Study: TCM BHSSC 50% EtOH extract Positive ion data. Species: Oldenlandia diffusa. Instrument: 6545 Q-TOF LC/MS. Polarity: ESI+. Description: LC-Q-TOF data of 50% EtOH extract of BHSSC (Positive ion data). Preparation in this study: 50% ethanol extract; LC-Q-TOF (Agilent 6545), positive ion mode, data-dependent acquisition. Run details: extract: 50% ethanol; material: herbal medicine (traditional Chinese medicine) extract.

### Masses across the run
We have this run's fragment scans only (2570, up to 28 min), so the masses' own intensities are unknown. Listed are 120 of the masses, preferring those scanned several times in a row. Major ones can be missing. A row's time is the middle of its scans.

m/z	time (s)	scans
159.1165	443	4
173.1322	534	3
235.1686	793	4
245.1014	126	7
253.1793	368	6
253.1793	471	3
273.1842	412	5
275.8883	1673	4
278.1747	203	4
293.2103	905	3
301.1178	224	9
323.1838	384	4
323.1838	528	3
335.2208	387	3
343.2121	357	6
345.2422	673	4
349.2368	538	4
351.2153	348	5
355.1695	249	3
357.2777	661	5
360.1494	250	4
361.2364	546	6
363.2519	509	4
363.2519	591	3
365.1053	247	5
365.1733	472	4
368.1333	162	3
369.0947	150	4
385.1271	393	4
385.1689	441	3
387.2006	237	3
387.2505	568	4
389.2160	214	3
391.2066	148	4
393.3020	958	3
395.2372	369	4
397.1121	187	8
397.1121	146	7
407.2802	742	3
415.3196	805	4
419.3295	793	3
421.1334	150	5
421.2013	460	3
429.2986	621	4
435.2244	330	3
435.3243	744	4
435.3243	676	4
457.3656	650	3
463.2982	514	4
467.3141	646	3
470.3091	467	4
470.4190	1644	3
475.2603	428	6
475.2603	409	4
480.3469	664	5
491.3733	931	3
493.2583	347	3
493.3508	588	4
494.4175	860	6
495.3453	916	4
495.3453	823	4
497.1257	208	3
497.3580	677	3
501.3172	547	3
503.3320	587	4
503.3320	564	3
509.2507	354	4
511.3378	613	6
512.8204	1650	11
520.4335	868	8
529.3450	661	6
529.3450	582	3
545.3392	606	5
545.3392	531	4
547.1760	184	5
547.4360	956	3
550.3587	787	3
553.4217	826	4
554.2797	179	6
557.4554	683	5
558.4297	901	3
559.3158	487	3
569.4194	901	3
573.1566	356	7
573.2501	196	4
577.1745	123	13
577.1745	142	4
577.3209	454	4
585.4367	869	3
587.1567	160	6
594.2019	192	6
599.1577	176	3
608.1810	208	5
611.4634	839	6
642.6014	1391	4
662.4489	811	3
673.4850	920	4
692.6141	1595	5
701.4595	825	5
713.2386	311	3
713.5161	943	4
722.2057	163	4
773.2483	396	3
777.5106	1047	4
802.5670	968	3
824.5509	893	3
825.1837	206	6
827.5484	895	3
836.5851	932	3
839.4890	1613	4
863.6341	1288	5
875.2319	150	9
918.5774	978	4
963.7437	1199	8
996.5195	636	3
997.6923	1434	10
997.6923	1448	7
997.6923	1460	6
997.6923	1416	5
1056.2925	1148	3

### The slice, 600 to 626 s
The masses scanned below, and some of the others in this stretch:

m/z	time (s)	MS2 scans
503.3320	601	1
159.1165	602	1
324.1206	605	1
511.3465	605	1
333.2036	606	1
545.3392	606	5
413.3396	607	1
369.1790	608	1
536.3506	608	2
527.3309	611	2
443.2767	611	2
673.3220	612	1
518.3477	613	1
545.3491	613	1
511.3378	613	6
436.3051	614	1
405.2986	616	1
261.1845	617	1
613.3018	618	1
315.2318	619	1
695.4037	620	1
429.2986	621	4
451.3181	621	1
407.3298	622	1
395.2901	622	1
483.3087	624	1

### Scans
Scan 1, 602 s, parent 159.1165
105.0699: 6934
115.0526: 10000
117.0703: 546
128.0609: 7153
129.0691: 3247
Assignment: Composition C12H15+; not identified further. Confidence 0.99.
Peak formulas, by exact mass:
  129.0691 = C10H9+
  117.0703 = C9H9+
  115.0526 = C9H7+
  105.0699 = C8H9+

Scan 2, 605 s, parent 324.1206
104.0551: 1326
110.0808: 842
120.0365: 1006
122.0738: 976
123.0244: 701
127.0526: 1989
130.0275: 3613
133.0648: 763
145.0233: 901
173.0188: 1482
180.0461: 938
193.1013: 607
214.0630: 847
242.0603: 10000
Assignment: Composition C17H17F3NO2+; not identified further. Some main peaks are unassigned, so the spectrum may be mixed.

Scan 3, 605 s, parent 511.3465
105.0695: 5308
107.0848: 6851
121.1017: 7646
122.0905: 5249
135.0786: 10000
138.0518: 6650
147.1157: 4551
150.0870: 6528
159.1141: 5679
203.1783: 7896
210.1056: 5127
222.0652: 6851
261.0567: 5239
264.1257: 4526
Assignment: Fragments with one fitting formula: 121.1017 C9H13+, 105.0695 C8H9+.

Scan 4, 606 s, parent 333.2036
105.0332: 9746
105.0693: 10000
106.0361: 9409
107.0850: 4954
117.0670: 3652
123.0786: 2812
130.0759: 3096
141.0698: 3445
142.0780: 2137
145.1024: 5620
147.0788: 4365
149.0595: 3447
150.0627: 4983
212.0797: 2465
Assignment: Ion formula probably C20H29O4+. The call may need more than this one scan. Confidence 0.58.
Peak formulas, by exact mass:
  149.0595 = C9H9O2+
  147.0788 = C10H11O+
  141.0698 = C11H9+
  123.0786 = C8H11O+
  107.0850 = C8H11+
  105.0693 = C8H9+
  105.0332 = C7H5O+

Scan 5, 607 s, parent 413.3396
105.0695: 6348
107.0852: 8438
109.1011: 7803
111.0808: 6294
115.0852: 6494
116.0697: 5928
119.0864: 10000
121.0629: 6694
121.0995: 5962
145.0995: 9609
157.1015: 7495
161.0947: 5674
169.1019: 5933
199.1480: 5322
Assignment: Ion formula probably C28H45O2+. Confidence 0.77.
Possible structures for C28H44O2 [M+H]+ (probability):
  1alpha-hydroxyvitamin D2, C=C1C(=CC=C2CCCC3(C)C2CCC3C(C)C=CC(C)C(C)C)CC(O)CC1O, p=0.23
  none of these, p=0.77
Peak formulas, by exact mass:
  199.1480 = C15H19+
  169.1019 = C13H13+
  161.0947 = C11H13O+
  157.1015 = C12H13+
  145.0995 = C11H13+
  121.0995 = C9H13+
  119.0864 = C9H11+
  111.0808 = C7H11O+
  109.1011 = C8H13+
  107.0852 = C8H11+
  105.0695 = C8H9+

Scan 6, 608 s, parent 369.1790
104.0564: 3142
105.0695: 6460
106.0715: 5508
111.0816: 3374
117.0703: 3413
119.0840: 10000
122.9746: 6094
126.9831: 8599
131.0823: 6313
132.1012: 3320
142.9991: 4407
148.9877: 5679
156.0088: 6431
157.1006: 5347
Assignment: Ion formula probably C21H25N2O4+. Confidence 0.55.
Possible structures for C21H24N2O4 [M+H]+ (probability):
  Cc1cccc(C2(C(=O)Nc3ccc(OCC(N)=O)cc3)CCOCC2)c1, p=0.06
  Cc1ccc(C2(C(=O)Nc3ccc(OCC(N)=O)cc3)CCOCC2)cc1, p=0.04
  none of these, p=0.90
Peak formulas, by exact mass:
  157.1006 = C12H13+
  132.1012 = C6H14NO2+
  131.0823 = C5H11N2O2+
  119.0840 = C9H11+
  117.0703 = C9H9+
  105.0695 = C8H9+

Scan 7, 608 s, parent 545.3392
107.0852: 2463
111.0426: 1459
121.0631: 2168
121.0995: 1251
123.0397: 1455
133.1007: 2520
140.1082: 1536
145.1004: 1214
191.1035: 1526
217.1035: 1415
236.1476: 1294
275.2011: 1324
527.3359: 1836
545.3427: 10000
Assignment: Fragments with one fitting formula: 133.1007 C10H13+, 107.0852 C8H11+.

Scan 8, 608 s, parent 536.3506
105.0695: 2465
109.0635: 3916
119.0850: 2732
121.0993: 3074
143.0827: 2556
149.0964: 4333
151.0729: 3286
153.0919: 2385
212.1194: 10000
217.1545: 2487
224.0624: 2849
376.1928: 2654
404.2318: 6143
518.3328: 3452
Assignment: Fragments with one fitting formula: 153.0919 C9H13O2+, 149.0964 C10H13O+, 119.0850 C9H11+, 105.0695 C8H9+.

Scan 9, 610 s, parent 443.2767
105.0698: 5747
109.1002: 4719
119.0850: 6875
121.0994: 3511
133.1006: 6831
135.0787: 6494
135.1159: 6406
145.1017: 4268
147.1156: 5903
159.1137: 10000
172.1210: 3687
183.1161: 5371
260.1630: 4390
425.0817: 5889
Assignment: Fragments with one fitting formula: 145.1017 C11H13+, 133.1006 C10H13+, 119.0850 C9H11+, 105.0698 C8H9+.

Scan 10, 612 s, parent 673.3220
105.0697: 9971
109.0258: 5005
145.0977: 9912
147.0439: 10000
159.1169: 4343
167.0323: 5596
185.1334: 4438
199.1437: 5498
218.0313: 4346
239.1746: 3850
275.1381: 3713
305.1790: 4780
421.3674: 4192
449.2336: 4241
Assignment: Fragments with one fitting formula: 159.1169 C12H15+, 105.0697 C8H9+.

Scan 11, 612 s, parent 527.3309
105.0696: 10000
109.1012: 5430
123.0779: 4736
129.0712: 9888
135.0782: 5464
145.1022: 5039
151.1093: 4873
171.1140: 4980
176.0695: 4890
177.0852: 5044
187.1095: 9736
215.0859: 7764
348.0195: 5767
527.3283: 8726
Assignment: Fragments with one fitting formula: 109.1012 C8H13+, 105.0696 C8H9+.

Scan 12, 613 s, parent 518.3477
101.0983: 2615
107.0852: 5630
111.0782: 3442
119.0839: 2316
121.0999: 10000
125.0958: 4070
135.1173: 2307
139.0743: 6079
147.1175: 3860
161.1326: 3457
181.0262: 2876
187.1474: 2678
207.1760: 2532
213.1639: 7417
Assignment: Ion formula probably C30H48NO6+. Confidence 0.52.
Peak formulas, by exact mass:
  213.1639 = C16H21+
  187.1474 = C14H19+
  161.1326 = C12H17+
  147.1175 = C11H15+
  139.0743 = C8H11O2+
  135.1173 = C10H15+
  125.0958 = C8H13O+
  121.0999 = C9H13+
  119.0839 = C9H11+
  107.0852 = C8H11+

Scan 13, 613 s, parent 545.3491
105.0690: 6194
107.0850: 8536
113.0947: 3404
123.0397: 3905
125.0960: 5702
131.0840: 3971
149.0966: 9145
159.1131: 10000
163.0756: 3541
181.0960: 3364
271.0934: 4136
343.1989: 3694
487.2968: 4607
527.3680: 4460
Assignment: Ion formula probably C32H49O7+.

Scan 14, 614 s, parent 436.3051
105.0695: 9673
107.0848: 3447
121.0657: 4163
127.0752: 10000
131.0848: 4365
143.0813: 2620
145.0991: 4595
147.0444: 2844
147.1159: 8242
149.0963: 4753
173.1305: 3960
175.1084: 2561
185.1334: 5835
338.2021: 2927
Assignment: Ion formula probably C25H42NO5+. Confidence 0.83.
Peak formulas, by exact mass:
  185.1334 = C14H17+
  173.1305 = C13H17+
  149.0963 = C10H13O+
  147.1159 = C11H15+
  147.0444 = C9H7O2+
  131.0848 = C10H11+
  127.0752 = C7H11O2+
  121.0657 = C8H9O+
  107.0848 = C8H11+
  105.0695 = C8H9+

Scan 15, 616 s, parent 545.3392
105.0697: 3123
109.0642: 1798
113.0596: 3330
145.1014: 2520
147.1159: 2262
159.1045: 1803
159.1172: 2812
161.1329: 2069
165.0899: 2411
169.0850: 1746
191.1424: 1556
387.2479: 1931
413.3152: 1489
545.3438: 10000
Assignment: Fragments with one fitting formula: 161.1329 C12H17+, 159.1172 C12H15+, 145.1014 C11H13+, 105.0697 C8H9+.

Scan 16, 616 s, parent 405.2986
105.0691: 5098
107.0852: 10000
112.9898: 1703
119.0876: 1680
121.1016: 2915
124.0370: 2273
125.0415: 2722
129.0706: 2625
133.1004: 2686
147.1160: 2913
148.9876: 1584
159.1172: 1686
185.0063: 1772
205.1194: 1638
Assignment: Ion formula probably C25H41O4+. Confidence 0.75.
Peak formulas, by exact mass:
  159.1172 = C12H15+
  147.1160 = C11H15+
  133.1004 = C10H13+
  129.0706 = C10H9+
  121.1016 = C9H13+
  107.0852 = C8H11+
  105.0691 = C8H9+

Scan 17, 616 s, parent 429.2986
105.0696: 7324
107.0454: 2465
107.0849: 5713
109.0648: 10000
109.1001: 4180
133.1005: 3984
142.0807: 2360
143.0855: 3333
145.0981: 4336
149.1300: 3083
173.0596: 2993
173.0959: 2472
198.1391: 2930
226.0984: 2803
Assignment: Composition C27H41O4+; not identified further. Confidence 0.97.
Peak formulas, by exact mass:
  173.0959 = C12H13O+
  173.0596 = C11H9O2+
  143.0855 = C11H11+
  133.1005 = C10H13+
  109.1001 = C8H13+
  109.0648 = C7H9O+
  107.0849 = C8H11+
  105.0696 = C8H9+

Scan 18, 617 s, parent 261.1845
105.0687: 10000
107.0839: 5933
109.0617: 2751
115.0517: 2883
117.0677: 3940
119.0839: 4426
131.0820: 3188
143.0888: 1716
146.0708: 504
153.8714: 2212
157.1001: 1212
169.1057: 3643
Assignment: Ion formula probably C17H25O2+. Confidence 0.69.
Peak formulas, by exact mass:
  157.1001 = C12H13+
  119.0839 = C9H11+
  107.0839 = C8H11+
  105.0687 = C8H9+

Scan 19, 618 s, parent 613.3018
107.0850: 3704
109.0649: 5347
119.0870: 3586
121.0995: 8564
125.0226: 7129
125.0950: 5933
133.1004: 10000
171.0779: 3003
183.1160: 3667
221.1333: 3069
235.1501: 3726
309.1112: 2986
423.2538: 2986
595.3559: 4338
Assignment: Fragments with one fitting formula: 107.0850 C8H11+.

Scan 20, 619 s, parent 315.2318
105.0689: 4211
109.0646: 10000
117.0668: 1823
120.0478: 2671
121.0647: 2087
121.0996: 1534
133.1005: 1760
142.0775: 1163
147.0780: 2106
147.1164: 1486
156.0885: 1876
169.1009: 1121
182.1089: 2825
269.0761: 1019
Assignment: Composition C21H31O2+; not identified further. Confidence 0.94. Class: Steroids and steroid derivatives.
Possible structures for C21H30O2 [M+H]+ (probability):
  C=C1CC2(C)C(=CC1=O)CCC1C2CCC2(C)C1CCC2(C)O, p=0.10
  Vinyltestosterone, C=CC1(O)CCC2C3CCC4=CC(=O)CCC4(C)C3CCC21C, p=0.08
  progesterone, CC(=O)C1CCC2C3CCC4=CC(=O)CCC4(C)C3CCC12C, p=0.05
  C=C1CC2C3CCC4=CC(=O)CCC4C3CCC2(CC)C1(C)O, p=0.04
  none of these, p=0.73
Peak formulas, by exact mass:
  169.1009 = C13H13+
  147.1164 = C11H15+
  133.1005 = C10H13+
  121.0996 = C9H13+
  121.0647 = C8H9O+
  109.0646 = C7H9O+
  105.0689 = C8H9+

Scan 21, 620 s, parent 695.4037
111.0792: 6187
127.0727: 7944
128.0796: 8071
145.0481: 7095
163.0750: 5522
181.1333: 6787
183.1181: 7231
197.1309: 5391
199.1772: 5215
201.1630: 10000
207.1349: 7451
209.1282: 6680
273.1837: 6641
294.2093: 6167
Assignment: Unknown.

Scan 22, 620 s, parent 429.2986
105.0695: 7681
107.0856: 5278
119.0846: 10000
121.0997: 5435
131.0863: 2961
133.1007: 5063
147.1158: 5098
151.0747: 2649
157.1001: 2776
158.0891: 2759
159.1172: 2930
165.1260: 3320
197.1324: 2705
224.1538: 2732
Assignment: Ion formula probably C27H41O4+. Confidence 0.57.
Peak formulas, by exact mass:
  197.1324 = C15H17+
  165.1260 = C11H17O+
  159.1172 = C12H15+
  157.1001 = C12H13+
  151.0747 = C9H11O2+
  147.1158 = C11H15+
  133.1007 = C10H13+
  131.0863 = C10H11+
  121.0997 = C9H13+
  119.0846 = C9H11+
  107.0856 = C8H11+
  105.0695 = C8H9+

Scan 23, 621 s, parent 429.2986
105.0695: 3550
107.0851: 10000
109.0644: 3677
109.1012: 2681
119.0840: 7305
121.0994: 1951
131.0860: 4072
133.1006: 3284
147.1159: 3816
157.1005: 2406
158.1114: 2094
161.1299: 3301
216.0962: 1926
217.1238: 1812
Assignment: Ion formula probably C27H41O4+. Confidence 0.86.
Peak formulas, by exact mass:
  157.1005 = C12H13+
  147.1159 = C11H15+
  133.1006 = C10H13+
  131.0860 = C10H11+
  121.0994 = C9H13+
  119.0840 = C9H11+
  109.1012 = C8H13+
  109.0644 = C7H9O+
  107.0851 = C8H11+
  105.0695 = C8H9+

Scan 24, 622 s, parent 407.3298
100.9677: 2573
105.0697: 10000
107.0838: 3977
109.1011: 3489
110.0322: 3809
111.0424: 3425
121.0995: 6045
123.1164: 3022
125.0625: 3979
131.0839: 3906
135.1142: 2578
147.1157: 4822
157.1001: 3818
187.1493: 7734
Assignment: Fragments with one fitting formula: 123.1164 C9H15+, 109.1011 C8H13+, 105.0697 C8H9+.

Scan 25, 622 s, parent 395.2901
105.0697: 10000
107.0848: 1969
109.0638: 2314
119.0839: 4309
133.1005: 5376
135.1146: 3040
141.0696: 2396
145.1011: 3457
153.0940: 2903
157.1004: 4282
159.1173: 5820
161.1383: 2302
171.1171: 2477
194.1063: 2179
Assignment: Tentative formulas, best first: C22H39N2O4+, score 0.51. The first would be C22H38N2O4 as [M+H]+. Under C22H39N2O4+: fragment formulas: 171.1171 C13H15+, 159.1173 C12H15+, 157.1004 C12H13+, 145.1011 C11H13+, 141.0696 C11H9+, 133.1005 C10H13+, 119.0839 C9H11+, 109.0638 C7H9O+, 107.0848 C8H11+, 105.0697 C8H9+.

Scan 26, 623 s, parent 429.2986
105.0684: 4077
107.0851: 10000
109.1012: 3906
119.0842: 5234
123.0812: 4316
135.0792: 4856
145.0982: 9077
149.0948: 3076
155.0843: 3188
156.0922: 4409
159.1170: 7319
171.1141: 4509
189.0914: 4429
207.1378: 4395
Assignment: Ion formula probably C27H41O4+. Confidence 0.83.
Peak formulas, by exact mass:
  207.1378 = C13H19O2+
  189.0914 = C12H13O2+
  159.1170 = C12H15+
  155.0843 = C12H11+
  149.0948 = C10H13O+
  135.0792 = C9H11O+
  123.0812 = C8H11O+
  119.0842 = C9H11+
  109.1012 = C8H13+
  107.0851 = C8H11+
  105.0684 = C8H9+

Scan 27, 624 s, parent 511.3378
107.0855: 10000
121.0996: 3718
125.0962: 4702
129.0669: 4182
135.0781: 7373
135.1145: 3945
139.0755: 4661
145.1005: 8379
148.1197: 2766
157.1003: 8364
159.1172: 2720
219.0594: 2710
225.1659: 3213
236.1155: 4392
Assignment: Fragments with one fitting formula: 159.1172 C12H15+, 145.1005 C11H13+, 107.0855 C8H11+.

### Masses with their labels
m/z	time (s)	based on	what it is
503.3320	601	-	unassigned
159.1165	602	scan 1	C12H15+
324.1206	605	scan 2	probably C17H17F3NO2+ (the spectrum may be mixed)
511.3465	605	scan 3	unassigned
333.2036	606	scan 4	tentatively C20H29O4+
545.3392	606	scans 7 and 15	unassigned
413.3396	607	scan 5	tentatively C28H45O2+
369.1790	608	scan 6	tentatively C21H25N2O4+
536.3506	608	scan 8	unassigned
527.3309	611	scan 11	unassigned
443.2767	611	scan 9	unassigned
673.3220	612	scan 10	unassigned
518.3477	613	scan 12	tentatively C30H48NO6+
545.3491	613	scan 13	tentatively C32H49O7+
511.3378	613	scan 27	unassigned
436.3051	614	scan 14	tentatively C25H42NO5+
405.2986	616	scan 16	tentatively C25H41O4+
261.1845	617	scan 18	tentatively C17H25O2+
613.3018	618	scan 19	unassigned
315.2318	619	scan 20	C21H31O2+
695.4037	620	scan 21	unassigned
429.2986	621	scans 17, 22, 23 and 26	C27H41O4+
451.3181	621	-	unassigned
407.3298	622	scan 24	unassigned
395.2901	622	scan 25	unassigned
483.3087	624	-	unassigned